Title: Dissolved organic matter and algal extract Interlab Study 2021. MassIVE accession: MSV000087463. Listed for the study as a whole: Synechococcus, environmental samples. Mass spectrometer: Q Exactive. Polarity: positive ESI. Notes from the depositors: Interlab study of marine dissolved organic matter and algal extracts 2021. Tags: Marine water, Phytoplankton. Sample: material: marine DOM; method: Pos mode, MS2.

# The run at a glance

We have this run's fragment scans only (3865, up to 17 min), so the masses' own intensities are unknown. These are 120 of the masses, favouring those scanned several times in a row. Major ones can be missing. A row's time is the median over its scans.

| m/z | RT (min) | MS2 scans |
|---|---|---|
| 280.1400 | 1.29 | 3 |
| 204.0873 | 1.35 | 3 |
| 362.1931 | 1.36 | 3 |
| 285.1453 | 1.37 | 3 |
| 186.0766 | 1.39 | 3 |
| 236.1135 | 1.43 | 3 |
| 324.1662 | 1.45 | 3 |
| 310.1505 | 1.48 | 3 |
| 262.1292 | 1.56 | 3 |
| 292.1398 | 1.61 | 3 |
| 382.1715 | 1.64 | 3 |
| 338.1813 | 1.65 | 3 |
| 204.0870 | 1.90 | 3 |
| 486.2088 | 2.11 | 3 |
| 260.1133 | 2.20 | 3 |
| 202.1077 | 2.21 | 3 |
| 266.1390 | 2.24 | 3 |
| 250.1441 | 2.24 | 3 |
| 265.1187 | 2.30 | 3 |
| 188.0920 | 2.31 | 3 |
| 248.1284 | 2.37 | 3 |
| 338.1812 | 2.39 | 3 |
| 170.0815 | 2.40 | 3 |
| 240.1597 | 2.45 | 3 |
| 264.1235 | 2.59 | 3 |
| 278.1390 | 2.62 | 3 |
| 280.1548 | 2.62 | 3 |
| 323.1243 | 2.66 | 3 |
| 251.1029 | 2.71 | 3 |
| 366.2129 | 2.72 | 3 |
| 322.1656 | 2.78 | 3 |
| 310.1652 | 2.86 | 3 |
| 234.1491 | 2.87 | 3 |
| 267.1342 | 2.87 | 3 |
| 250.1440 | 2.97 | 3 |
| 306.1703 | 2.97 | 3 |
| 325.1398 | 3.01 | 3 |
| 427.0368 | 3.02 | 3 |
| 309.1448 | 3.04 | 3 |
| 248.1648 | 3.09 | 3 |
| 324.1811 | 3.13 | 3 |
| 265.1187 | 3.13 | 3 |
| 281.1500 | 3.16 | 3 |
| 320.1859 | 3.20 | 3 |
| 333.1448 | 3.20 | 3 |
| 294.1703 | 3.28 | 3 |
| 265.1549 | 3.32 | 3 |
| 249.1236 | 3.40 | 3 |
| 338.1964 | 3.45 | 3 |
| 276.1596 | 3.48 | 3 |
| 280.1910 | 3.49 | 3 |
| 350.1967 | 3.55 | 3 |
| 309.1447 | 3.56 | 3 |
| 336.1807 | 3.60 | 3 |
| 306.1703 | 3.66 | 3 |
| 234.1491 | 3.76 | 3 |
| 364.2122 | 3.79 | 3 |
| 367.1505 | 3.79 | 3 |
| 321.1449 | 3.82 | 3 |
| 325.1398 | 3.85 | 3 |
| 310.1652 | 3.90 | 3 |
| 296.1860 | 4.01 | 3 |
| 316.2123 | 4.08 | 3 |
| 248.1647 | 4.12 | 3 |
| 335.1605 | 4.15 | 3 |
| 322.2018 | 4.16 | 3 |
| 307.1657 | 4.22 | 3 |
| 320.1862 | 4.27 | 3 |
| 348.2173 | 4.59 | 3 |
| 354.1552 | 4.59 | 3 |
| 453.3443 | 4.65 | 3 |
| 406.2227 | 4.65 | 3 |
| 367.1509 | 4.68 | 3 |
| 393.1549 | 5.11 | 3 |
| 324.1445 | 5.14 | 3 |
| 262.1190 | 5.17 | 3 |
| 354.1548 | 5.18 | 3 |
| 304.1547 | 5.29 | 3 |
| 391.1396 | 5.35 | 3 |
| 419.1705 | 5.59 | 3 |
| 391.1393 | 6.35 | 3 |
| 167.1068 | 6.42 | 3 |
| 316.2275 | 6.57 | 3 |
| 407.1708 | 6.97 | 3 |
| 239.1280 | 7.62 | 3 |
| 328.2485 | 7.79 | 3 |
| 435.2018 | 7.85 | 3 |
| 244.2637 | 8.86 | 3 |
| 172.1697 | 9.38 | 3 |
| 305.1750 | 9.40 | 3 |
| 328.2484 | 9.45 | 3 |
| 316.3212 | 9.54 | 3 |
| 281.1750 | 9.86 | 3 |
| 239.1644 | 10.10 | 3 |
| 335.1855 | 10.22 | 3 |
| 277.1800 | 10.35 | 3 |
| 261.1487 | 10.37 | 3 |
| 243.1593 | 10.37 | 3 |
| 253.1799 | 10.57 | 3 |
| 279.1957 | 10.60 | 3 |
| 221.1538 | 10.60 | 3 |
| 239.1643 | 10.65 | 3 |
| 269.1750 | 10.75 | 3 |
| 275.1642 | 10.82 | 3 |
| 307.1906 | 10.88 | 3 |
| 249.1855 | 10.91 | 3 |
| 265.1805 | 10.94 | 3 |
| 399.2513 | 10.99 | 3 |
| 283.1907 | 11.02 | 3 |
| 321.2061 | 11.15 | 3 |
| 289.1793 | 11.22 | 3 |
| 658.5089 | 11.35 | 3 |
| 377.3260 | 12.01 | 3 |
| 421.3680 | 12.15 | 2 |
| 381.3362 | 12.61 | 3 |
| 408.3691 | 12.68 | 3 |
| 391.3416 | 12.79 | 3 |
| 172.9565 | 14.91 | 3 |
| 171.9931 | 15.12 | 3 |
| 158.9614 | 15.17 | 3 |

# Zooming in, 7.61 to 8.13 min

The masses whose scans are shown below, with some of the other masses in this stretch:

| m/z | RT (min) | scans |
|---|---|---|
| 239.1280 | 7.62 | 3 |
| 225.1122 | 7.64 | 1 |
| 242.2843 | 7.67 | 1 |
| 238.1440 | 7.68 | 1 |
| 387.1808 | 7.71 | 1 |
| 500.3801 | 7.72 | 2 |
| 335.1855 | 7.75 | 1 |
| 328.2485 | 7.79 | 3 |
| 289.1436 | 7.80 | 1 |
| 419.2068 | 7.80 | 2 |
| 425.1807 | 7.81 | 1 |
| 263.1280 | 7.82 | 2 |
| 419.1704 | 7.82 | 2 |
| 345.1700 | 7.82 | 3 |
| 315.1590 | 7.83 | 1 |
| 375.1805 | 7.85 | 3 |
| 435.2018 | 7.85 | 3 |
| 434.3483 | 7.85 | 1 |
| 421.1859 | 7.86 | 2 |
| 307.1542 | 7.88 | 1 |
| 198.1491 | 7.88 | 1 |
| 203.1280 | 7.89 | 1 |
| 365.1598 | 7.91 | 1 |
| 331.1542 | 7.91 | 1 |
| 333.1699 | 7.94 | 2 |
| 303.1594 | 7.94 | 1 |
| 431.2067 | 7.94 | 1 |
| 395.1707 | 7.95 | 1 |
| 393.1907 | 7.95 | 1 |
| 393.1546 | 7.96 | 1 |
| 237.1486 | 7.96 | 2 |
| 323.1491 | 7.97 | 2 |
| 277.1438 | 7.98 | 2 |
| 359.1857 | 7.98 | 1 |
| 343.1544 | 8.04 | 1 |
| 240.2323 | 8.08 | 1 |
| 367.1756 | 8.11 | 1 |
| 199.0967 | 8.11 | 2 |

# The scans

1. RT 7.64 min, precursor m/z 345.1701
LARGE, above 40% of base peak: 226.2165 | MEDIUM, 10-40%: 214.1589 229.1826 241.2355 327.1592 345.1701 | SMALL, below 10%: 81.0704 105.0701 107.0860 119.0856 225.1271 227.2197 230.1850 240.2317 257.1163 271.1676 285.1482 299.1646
C20H25O5+; most likely C20H24O5 as [M+H]+. No structure assigned.

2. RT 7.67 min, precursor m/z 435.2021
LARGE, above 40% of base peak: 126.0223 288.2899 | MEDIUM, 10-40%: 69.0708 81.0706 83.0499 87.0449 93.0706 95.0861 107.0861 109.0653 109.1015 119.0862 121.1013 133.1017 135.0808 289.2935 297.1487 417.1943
C23H31O8+; most likely C23H30O8 as [M+H]+. No structure assigned. Estimated probability 0.74.
Peaks:
m/z 417.1943 C23H29O7+
m/z 297.1487 C19H21O3+
m/z 135.0808 C9H11O+
m/z 119.0862 C9H11+
m/z 109.1015 C8H13+
m/z 109.0653 C7H9O+
m/z 107.0861 C8H11+
m/z 95.0861 C7H11+
m/z 93.0706 C7H9+
m/z 87.0449 C4H7O2+
m/z 83.0499 C5H7O+
m/z 81.0706 C6H9+
m/z 69.0708 C5H9+

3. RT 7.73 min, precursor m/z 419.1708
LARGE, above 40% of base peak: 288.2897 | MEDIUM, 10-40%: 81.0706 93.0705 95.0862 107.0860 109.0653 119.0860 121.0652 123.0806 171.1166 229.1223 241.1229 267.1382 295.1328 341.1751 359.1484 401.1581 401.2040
C22H27O8+; most likely C22H26O8 as [M+H]+. No structure assigned. Estimated probability 0.77.
Peaks:
m/z 359.1484 C20H23O6+
m/z 341.1751 C21H25O4+
m/z 295.1328 C19H19O3+
m/z 267.1382 C18H19O2+
m/z 241.1229 C16H17O2+
m/z 229.1223 C15H17O2+
m/z 171.1166 C13H15+
m/z 121.0652 C8H9O+
m/z 119.0860 C9H11+
m/z 109.0653 C7H9O+
m/z 107.0860 C8H11+
m/z 95.0862 C7H11+
m/z 93.0705 C7H9+
m/z 81.0706 C6H9+

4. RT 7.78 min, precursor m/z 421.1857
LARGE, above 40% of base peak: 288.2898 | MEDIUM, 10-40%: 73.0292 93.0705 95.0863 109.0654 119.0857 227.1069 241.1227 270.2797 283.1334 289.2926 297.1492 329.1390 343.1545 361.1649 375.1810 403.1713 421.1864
C22H29O8+; most likely C22H28O8 as [M+H]+. No structure assigned. Estimated probability 0.92.
Peaks:
m/z 421.1864 C22H29O8+ precursor
m/z 375.1810 C21H27O6+
m/z 361.1649 C20H25O6+
m/z 343.1545 C20H23O5+
m/z 329.1390 C19H21O5+
m/z 297.1492 C19H21O3+
m/z 283.1334 C18H19O3+
m/z 241.1227 C16H17O2+
m/z 227.1069 C15H15O2+
m/z 119.0857 C9H11+
m/z 109.0654 C7H9O+
m/z 95.0863 C7H11+
m/z 93.0705 C7H9+
m/z 73.0292 C3H5O2+

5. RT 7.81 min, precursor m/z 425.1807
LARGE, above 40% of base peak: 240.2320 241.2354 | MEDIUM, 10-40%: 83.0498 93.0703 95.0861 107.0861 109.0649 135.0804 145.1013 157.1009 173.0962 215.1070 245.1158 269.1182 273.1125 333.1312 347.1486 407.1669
C21H29O9+; most likely C21H28O9 as [M+H]+. No structure assigned. Estimated probability 0.87.
Peaks:
m/z 347.1486 C19H23O6+
m/z 273.1125 C16H17O4+
m/z 215.1070 C14H15O2+
m/z 173.0962 C12H13O+
m/z 157.1009 C12H13+
m/z 145.1013 C11H13+
m/z 135.0804 C9H11O+
m/z 109.0649 C7H9O+
m/z 107.0861 C8H11+
m/z 95.0861 C7H11+
m/z 93.0703 C7H9+
m/z 83.0498 C5H7O+

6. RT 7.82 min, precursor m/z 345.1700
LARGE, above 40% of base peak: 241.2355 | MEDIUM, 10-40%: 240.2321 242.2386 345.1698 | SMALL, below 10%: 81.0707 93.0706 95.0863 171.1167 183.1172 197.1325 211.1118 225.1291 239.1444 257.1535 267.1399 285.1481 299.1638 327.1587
Ion formula C20H25O5+; adduct and structure open. Possibly formed in the source. Much of the strong signal is not assigned to this ion.

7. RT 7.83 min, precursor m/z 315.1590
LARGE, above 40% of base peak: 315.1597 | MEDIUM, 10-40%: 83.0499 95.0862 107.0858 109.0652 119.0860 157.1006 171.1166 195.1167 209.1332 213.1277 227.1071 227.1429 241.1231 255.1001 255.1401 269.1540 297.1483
Ion formula C19H23O4+; adduct and structure open. Estimated probability 0.99.
Peaks:
m/z 315.1597 C19H23O4+ precursor
m/z 297.1483 C19H21O3+
m/z 269.1540 C18H21O2+
m/z 255.1401 C17H19O2+
m/z 241.1231 C16H17O2+
m/z 227.1429 C16H19O+
m/z 227.1071 C15H15O2+
m/z 213.1277 C15H17O+
m/z 209.1332 C16H17+
m/z 195.1167 C15H15+
m/z 171.1166 C13H15+
m/z 119.0860 C9H11+
m/z 109.0652 C7H9O+
m/z 107.0858 C8H11+
m/z 95.0862 C7H11+
m/z 83.0499 C5H7O+

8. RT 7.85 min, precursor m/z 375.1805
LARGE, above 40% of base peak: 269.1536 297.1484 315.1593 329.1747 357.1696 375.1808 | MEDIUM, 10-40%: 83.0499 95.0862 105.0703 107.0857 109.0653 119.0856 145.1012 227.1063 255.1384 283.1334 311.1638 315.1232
Ion formula C21H27O6+; adduct and structure open. A better scan would help confirm this. Estimated probability 0.98.
Peaks:
m/z 375.1808 C21H27O6+ precursor
m/z 357.1696 C21H25O5+
m/z 329.1747 C20H25O4+
m/z 315.1593 C19H23O4+
m/z 315.1232 C18H19O5+
m/z 311.1638 C20H23O3+
m/z 297.1484 C19H21O3+
m/z 283.1334 C18H19O3+
m/z 269.1536 C18H21O2+
m/z 255.1384 C17H19O2+
m/z 227.1063 C15H15O2+
m/z 145.1012 C11H13+
m/z 119.0856 C9H11+
m/z 109.0653 C7H9O+
m/z 107.0857 C8H11+
m/z 105.0703 C8H9+
m/z 95.0862 C7H11+
m/z 83.0499 C5H7O+

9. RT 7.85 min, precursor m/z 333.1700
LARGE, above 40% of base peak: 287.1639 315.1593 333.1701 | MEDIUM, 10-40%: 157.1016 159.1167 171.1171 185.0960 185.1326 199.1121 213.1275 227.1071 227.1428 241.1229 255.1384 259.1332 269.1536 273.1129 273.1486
Ion formula C19H25O5+; adduct and structure open. Estimated probability 1.00.
Peaks:
m/z 333.1701 C19H25O5+ precursor
m/z 315.1593 C19H23O4+
m/z 287.1639 C18H23O3+
m/z 273.1486 C17H21O3+
m/z 273.1129 C16H17O4+
m/z 269.1536 C18H21O2+
m/z 259.1332 C16H19O3+
m/z 255.1384 C17H19O2+
m/z 241.1229 C16H17O2+
m/z 227.1428 C16H19O+
m/z 227.1071 C15H15O2+
m/z 213.1275 C15H17O+
m/z 199.1121 C14H15O+
m/z 185.1326 C14H17+
m/z 185.0960 C13H13O+
m/z 171.1171 C13H15+
m/z 159.1167 C12H15+
m/z 157.1016 C12H13+

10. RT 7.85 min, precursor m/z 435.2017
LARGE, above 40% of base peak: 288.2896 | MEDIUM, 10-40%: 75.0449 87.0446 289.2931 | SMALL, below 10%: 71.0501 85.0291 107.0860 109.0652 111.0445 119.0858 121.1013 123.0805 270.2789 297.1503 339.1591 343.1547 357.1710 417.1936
C23H31O8+; most likely C23H30O8 as [M+H]+. No structure assigned. Much of the strong signal is not assigned to this ion.

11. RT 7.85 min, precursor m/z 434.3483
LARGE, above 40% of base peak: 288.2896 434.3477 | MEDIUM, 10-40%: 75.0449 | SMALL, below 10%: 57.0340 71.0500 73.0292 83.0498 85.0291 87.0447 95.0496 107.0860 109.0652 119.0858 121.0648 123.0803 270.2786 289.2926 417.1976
Ion formula C23H48NO6+; adduct and structure open. Estimated probability 0.96.
Peaks:
m/z 434.3477 C23H48NO6+ precursor
m/z 288.2896 C17H38NO2+
m/z 270.2786 C17H36NO+
m/z 109.0652 C7H9O+
m/z 107.0860 C8H11+
m/z 87.0447 C4H7O2+
m/z 85.0291 C4H5O2+
m/z 75.0449 C3H7O2+
m/z 73.0292 C3H5O2+
m/z 71.0500 C4H7O+

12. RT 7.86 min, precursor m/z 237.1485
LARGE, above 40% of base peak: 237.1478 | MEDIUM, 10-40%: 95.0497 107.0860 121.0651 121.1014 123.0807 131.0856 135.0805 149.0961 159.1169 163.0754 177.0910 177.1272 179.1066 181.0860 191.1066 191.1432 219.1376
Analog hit: Walleminone | C=C1CC(O)C(O)C(C)C(=O)CC2C1CC2(C)C | [M+H-H2O]+ | delta +1.9793 | +O -CH2. Ion formula C14H21O3+. The formula is firmer than the structure.
Peaks:
m/z 237.1478 C14H21O3+ precursor
m/z 219.1376 C14H19O2+
m/z 191.1432 C13H19O+
m/z 181.0860 C10H13O3+
m/z 179.1066 C11H15O2+
m/z 177.1272 C12H17O+
m/z 177.0910 C11H13O2+
m/z 163.0754 C10H11O2+
m/z 159.1169 C12H15+
m/z 149.0961 C10H13O+
m/z 135.0805 C9H11O+
m/z 131.0856 C10H11+
m/z 121.0651 C8H9O+
m/z 107.0860 C8H11+
m/z 95.0497 C6H7O+

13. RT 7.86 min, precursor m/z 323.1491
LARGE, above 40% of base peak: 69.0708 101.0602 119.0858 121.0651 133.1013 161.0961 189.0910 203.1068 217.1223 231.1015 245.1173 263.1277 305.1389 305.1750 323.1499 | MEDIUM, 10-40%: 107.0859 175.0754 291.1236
C17H23O6+; most likely C17H22O6 as [M+H]+. No structure assigned. Estimated probability 0.93.
Peaks:
m/z 323.1499 C17H23O6+ precursor
m/z 305.1389 C17H21O5+
m/z 291.1236 C16H19O5+
m/z 263.1277 C15H19O4+
m/z 245.1173 C15H17O3+
m/z 231.1015 C14H15O3+
m/z 217.1223 C14H17O2+
m/z 203.1068 C13H15O2+
m/z 189.0910 C12H13O2+
m/z 175.0754 C11H11O2+
m/z 161.0961 C11H13O+
m/z 121.0651 C8H9O+
m/z 119.0858 C9H11+
m/z 107.0859 C8H11+
m/z 101.0602 C5H9O2+
m/z 69.0708 C5H9+

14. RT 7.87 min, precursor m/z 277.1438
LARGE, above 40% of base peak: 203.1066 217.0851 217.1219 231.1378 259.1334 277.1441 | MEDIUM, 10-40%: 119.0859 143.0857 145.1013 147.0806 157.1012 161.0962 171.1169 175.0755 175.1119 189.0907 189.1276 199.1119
Ion formula C16H21O4+; adduct and structure open. Estimated probability 1.00.
Peaks:
m/z 277.1441 C16H21O4+ precursor
m/z 259.1334 C16H19O3+
m/z 231.1378 C15H19O2+
m/z 217.1219 C14H17O2+
m/z 203.1066 C13H15O2+
m/z 199.1119 C14H15O+
m/z 189.1276 C13H17O+
m/z 189.0907 C12H13O2+
m/z 175.1119 C12H15O+
m/z 175.0755 C11H11O2+
m/z 171.1169 C13H15+
m/z 161.0962 C11H13O+
m/z 157.1012 C12H13+
m/z 147.0806 C10H11O+
m/z 145.1013 C11H13+
m/z 143.0857 C11H11+
m/z 119.0859 C9H11+

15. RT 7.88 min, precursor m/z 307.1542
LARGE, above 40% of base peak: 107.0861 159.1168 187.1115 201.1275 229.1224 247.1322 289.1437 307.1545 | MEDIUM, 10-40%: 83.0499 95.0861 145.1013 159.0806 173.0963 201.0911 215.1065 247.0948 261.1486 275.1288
Ion formula C17H23O5+; adduct and structure open. Estimated probability 1.00.
Peaks:
m/z 307.1545 C17H23O5+ precursor
m/z 289.1437 C17H21O4+
m/z 275.1288 C16H19O4+
m/z 261.1486 C16H21O3+
m/z 229.1224 C15H17O2+
m/z 215.1065 C14H15O2+
m/z 201.1275 C14H17O+
m/z 201.0911 C13H13O2+
m/z 187.1115 C13H15O+
m/z 173.0963 C12H13O+
m/z 159.1168 C12H15+
m/z 159.0806 C11H11O+
m/z 145.1013 C11H13+
m/z 107.0861 C8H11+
m/z 95.0861 C7H11+
m/z 83.0499 C5H7O+

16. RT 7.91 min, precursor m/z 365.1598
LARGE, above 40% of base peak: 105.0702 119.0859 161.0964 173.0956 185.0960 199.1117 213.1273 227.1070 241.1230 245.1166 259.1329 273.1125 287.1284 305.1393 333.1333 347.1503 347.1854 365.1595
C19H25O7+; most likely C19H24O7 as [M+H]+. No structure assigned. Estimated probability 0.83.
Peaks:
m/z 365.1595 C19H25O7+ precursor
m/z 347.1503 C19H23O6+
m/z 333.1333 C18H21O6+
m/z 305.1393 C17H21O5+
m/z 287.1284 C17H19O4+
m/z 273.1125 C16H17O4+
m/z 259.1329 C16H19O3+
m/z 241.1230 C16H17O2+
m/z 227.1070 C15H15O2+
m/z 213.1273 C15H17O+
m/z 199.1117 C14H15O+
m/z 185.0960 C13H13O+
m/z 161.0964 C11H13O+
m/z 119.0859 C9H11+
m/z 105.0702 C8H9+

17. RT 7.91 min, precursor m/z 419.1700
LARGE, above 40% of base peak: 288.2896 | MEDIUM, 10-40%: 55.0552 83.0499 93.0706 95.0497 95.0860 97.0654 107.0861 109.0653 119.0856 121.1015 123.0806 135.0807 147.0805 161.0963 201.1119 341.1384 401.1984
C22H27O8+; most likely C22H26O8 as [M+H]+. No structure assigned. Estimated probability 0.77.
Peaks:
m/z 341.1384 C20H21O5+
m/z 201.1119 C10H17O4+
m/z 161.0963 C11H13O+
m/z 147.0805 C10H11O+
m/z 135.0807 C9H11O+
m/z 119.0856 C9H11+
m/z 109.0653 C7H9O+
m/z 107.0861 C8H11+
m/z 97.0654 C6H9O+
m/z 95.0860 C7H11+
m/z 95.0497 C6H7O+
m/z 93.0706 C7H9+
m/z 83.0499 C5H7O+
m/z 55.0552 C4H7+

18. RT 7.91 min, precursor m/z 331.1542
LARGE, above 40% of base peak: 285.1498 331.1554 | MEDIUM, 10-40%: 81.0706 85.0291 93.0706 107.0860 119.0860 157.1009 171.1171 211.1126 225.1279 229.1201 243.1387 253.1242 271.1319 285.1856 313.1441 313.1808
Ion formula C19H23O5+; adduct and structure open. Estimated probability 1.00.
Peaks:
m/z 331.1554 C19H23O5+ precursor
m/z 313.1441 C19H21O4+
m/z 285.1498 C18H21O3+
m/z 253.1242 C17H17O2+
m/z 243.1387 C16H19O2+
m/z 225.1279 C16H17O+
m/z 211.1126 C15H15O+
m/z 171.1171 C13H15+
m/z 157.1009 C12H13+
m/z 119.0860 C9H11+
m/z 107.0860 C8H11+
m/z 93.0706 C7H9+
m/z 85.0291 C4H5O2+
m/z 81.0706 C6H9+

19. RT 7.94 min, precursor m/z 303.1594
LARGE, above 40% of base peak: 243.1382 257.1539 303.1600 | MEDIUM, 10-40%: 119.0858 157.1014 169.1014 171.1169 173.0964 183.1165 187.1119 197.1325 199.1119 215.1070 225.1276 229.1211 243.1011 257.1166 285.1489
Ion formula C18H23O4+; adduct and structure open. Estimated probability 1.00.
Peaks:
m/z 303.1600 C18H23O4+ precursor
m/z 285.1489 C18H21O3+
m/z 257.1539 C17H21O2+
m/z 243.1382 C16H19O2+
m/z 243.1011 C15H15O3+
m/z 225.1276 C16H17O+
m/z 215.1070 C14H15O2+
m/z 199.1119 C14H15O+
m/z 197.1325 C15H17+
m/z 187.1119 C13H15O+
m/z 183.1165 C14H15+
m/z 173.0964 C12H13O+
m/z 171.1169 C13H15+
m/z 169.1014 C13H13+
m/z 157.1014 C12H13+
m/z 119.0858 C9H11+

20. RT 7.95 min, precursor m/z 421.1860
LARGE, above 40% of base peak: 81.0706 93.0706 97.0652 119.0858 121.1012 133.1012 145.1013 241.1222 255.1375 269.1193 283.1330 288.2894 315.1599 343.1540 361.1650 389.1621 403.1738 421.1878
Tentative composition C22H29O8+. Estimated probability 0.81.
Peaks:
m/z 421.1878 C22H29O8+ precursor
m/z 389.1621 C21H25O7+
m/z 361.1650 C20H25O6+
m/z 343.1540 C20H23O5+
m/z 315.1599 C19H23O4+
m/z 283.1330 C18H19O3+
m/z 269.1193 C17H17O3+
m/z 255.1375 C17H19O2+
m/z 241.1222 C16H17O2+
m/z 145.1013 C11H13+
m/z 119.0858 C9H11+
m/z 97.0652 C6H9O+
m/z 93.0706 C7H9+
m/z 81.0706 C6H9+

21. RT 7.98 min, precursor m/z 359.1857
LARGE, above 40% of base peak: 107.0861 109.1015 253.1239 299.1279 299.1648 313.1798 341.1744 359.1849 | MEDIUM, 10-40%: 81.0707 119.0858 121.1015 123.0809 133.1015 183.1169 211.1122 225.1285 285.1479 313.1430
Ion formula C21H27O5+; adduct and structure open. Estimated probability 0.99.
Peaks:
m/z 359.1849 C21H27O5+ precursor
m/z 341.1744 C21H25O4+
m/z 313.1798 C20H25O3+
m/z 313.1430 C19H21O4+
m/z 299.1648 C19H23O3+
m/z 299.1279 C18H19O4+
m/z 253.1239 C17H17O2+
m/z 225.1285 C16H17O+
m/z 211.1122 C15H15O+
m/z 183.1169 C14H15+
m/z 119.0858 C9H11+
m/z 109.1015 C8H13+
m/z 107.0861 C8H11+
m/z 81.0707 C6H9+

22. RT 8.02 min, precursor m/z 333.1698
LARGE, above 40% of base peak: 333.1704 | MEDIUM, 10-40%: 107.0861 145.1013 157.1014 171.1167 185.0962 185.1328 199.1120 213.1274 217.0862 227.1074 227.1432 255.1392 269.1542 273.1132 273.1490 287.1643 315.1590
Ion formula C19H25O5+; adduct and structure open. Estimated probability 1.00.
Peaks:
m/z 333.1704 C19H25O5+ precursor
m/z 315.1590 C19H23O4+
m/z 287.1643 C18H23O3+
m/z 273.1490 C17H21O3+
m/z 273.1132 C16H17O4+
m/z 269.1542 C18H21O2+
m/z 255.1392 C17H19O2+
m/z 227.1432 C16H19O+
m/z 227.1074 C15H15O2+
m/z 217.0862 C13H13O3+
m/z 213.1274 C15H17O+
m/z 199.1120 C14H15O+
m/z 185.1328 C14H17+
m/z 185.0962 C13H13O+
m/z 171.1167 C13H15+
m/z 157.1014 C12H13+
m/z 145.1013 C11H13+
m/z 107.0861 C8H11+

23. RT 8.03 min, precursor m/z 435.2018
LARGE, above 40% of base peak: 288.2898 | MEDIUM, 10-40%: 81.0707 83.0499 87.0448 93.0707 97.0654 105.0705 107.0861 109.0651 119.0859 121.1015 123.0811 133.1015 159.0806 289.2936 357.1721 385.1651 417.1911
C23H31O8+; most likely C23H30O8 as [M+H]+. No structure assigned. Estimated probability 0.73.
Peaks:
m/z 417.1911 C23H29O7+
m/z 385.1651 C22H25O6+
m/z 357.1721 C21H25O5+
m/z 159.0806 C11H11O+
m/z 119.0859 C9H11+
m/z 109.0651 C7H9O+
m/z 107.0861 C8H11+
m/z 105.0705 C8H9+
m/z 97.0654 C6H9O+
m/z 93.0707 C7H9+
m/z 87.0448 C4H7O2+
m/z 83.0499 C5H7O+
m/z 81.0707 C6H9+

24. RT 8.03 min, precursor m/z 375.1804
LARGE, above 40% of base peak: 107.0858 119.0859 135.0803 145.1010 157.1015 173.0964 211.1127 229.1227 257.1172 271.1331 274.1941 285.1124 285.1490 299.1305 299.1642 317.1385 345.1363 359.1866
Tentative composition C21H27O6+. Estimated probability 0.84.
Peaks:
m/z 345.1363 C19H21O6+
m/z 317.1385 C18H21O5+
m/z 299.1642 C19H23O3+
m/z 299.1305 C18H19O4+
m/z 285.1490 C18H21O3+
m/z 285.1124 C17H17O4+
m/z 274.1941 C18H26O2+•
m/z 271.1331 C17H19O3+
m/z 257.1172 C16H17O3+
m/z 229.1227 C15H17O2+
m/z 211.1127 C15H15O+
m/z 173.0964 C12H13O+
m/z 157.1015 C12H13+
m/z 145.1010 C11H13+
m/z 135.0803 C9H11O+
m/z 119.0859 C9H11+
m/z 107.0858 C8H11+

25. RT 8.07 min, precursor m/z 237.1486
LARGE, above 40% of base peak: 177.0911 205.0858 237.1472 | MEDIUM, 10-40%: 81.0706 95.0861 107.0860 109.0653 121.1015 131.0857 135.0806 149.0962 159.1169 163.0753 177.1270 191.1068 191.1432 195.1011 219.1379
Mass differences fit H2O to 219.1379, C3H6 to 195.1011, CH2O2 to 191.1432, C2H4O2 to 177.1270. Low-mass fragments fit 159.1169 C12H15+, 131.0857 C10H11+, 107.0860 C8H11+, 95.0861 C7H11+, 81.0706 C6H9+. No formula scored well. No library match.

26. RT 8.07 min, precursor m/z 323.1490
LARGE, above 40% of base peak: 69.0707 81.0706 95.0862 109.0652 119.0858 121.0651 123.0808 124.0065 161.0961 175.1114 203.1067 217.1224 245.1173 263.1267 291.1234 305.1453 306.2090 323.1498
C17H23O6+; most likely C17H22O6 as [M+H]+. No structure assigned. Estimated probability 0.78.
Peaks:
m/z 323.1498 C17H23O6+ precursor
m/z 291.1234 C16H19O5+
m/z 245.1173 C15H17O3+
m/z 217.1224 C14H17O2+
m/z 203.1067 C13H15O2+
m/z 175.1114 C12H15O+
m/z 161.0961 C11H13O+
m/z 121.0651 C8H9O+
m/z 119.0858 C9H11+
m/z 109.0652 C7H9O+
m/z 95.0862 C7H11+
m/z 81.0706 C6H9+
m/z 69.0707 C5H9+

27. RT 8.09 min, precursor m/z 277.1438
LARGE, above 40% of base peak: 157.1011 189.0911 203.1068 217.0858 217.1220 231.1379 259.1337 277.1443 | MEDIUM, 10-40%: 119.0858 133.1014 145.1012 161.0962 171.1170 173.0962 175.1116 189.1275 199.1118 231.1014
Ion formula C16H21O4+; adduct and structure open. Estimated probability 1.00.
Peaks:
m/z 277.1443 C16H21O4+ precursor
m/z 259.1337 C16H19O3+
m/z 231.1379 C15H19O2+
m/z 231.1014 C14H15O3+
m/z 217.1220 C14H17O2+
m/z 217.0858 C13H13O3+
m/z 203.1068 C13H15O2+
m/z 199.1118 C14H15O+
m/z 189.1275 C13H17O+
m/z 189.0911 C12H13O2+
m/z 175.1116 C12H15O+
m/z 173.0962 C12H13O+
m/z 171.1170 C13H15+
m/z 161.0962 C11H13O+
m/z 157.1011 C12H13+
m/z 145.1012 C11H13+
m/z 119.0858 C9H11+

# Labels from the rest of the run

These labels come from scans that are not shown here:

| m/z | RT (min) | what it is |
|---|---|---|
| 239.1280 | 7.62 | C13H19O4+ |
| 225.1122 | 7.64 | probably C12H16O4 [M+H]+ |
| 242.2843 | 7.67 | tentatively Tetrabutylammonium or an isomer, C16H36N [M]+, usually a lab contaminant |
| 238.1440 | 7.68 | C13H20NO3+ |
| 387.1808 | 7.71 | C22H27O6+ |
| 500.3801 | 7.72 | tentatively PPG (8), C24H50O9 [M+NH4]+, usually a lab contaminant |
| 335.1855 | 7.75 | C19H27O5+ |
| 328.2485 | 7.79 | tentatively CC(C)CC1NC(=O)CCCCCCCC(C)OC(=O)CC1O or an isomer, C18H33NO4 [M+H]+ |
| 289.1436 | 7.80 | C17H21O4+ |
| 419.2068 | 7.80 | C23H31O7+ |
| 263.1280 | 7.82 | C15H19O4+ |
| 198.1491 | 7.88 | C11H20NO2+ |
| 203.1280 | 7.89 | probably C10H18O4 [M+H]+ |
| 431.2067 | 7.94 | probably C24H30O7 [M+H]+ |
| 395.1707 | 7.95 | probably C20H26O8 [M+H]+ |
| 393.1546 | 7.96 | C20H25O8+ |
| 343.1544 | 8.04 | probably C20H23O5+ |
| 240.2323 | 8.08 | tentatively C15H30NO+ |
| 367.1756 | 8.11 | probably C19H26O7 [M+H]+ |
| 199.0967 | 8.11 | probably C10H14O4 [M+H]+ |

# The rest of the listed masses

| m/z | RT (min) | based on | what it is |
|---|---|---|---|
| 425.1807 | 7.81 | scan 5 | probably C21H28O9 [M+H]+ |
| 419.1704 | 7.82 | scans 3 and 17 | probably C22H26O8 [M+H]+ |
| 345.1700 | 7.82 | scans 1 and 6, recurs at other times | probably C20H24O5 [M+H]+ (perhaps background, or a peak's tail) |
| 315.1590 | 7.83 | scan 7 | C19H23O4+ |
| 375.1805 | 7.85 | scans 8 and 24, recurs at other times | probably C21H27O6+ (perhaps background, or a peak's tail) |
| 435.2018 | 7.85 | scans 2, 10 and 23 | probably C23H30O8 [M+H]+ |
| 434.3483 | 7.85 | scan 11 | C23H48NO6+ |
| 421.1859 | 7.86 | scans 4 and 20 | probably C22H28O8 [M+H]+ |
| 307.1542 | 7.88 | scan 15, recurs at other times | C17H23O5+ (perhaps background, or a peak's tail) |
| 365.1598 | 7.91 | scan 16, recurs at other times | probably C19H24O7 [M+H]+ (perhaps background, or a peak's tail) |
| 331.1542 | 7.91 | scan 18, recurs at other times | C19H23O5+ (perhaps background, or a peak's tail) |
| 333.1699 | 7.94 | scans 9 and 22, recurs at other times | C19H25O5+ (perhaps background, or a peak's tail) |
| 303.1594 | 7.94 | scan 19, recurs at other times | C18H23O4+ (perhaps background, or a peak's tail) |
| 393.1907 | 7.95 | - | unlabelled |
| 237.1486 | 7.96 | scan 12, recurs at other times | C14H21O3+ (perhaps background, or a peak's tail) |
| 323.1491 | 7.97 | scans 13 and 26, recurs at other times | probably C17H22O6 [M+H]+ (perhaps background, or a peak's tail) |
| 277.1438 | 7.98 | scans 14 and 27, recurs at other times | C16H21O4+ (perhaps background, or a peak's tail) |
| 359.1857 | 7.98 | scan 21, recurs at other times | C21H27O5+ (perhaps background, or a peak's tail) |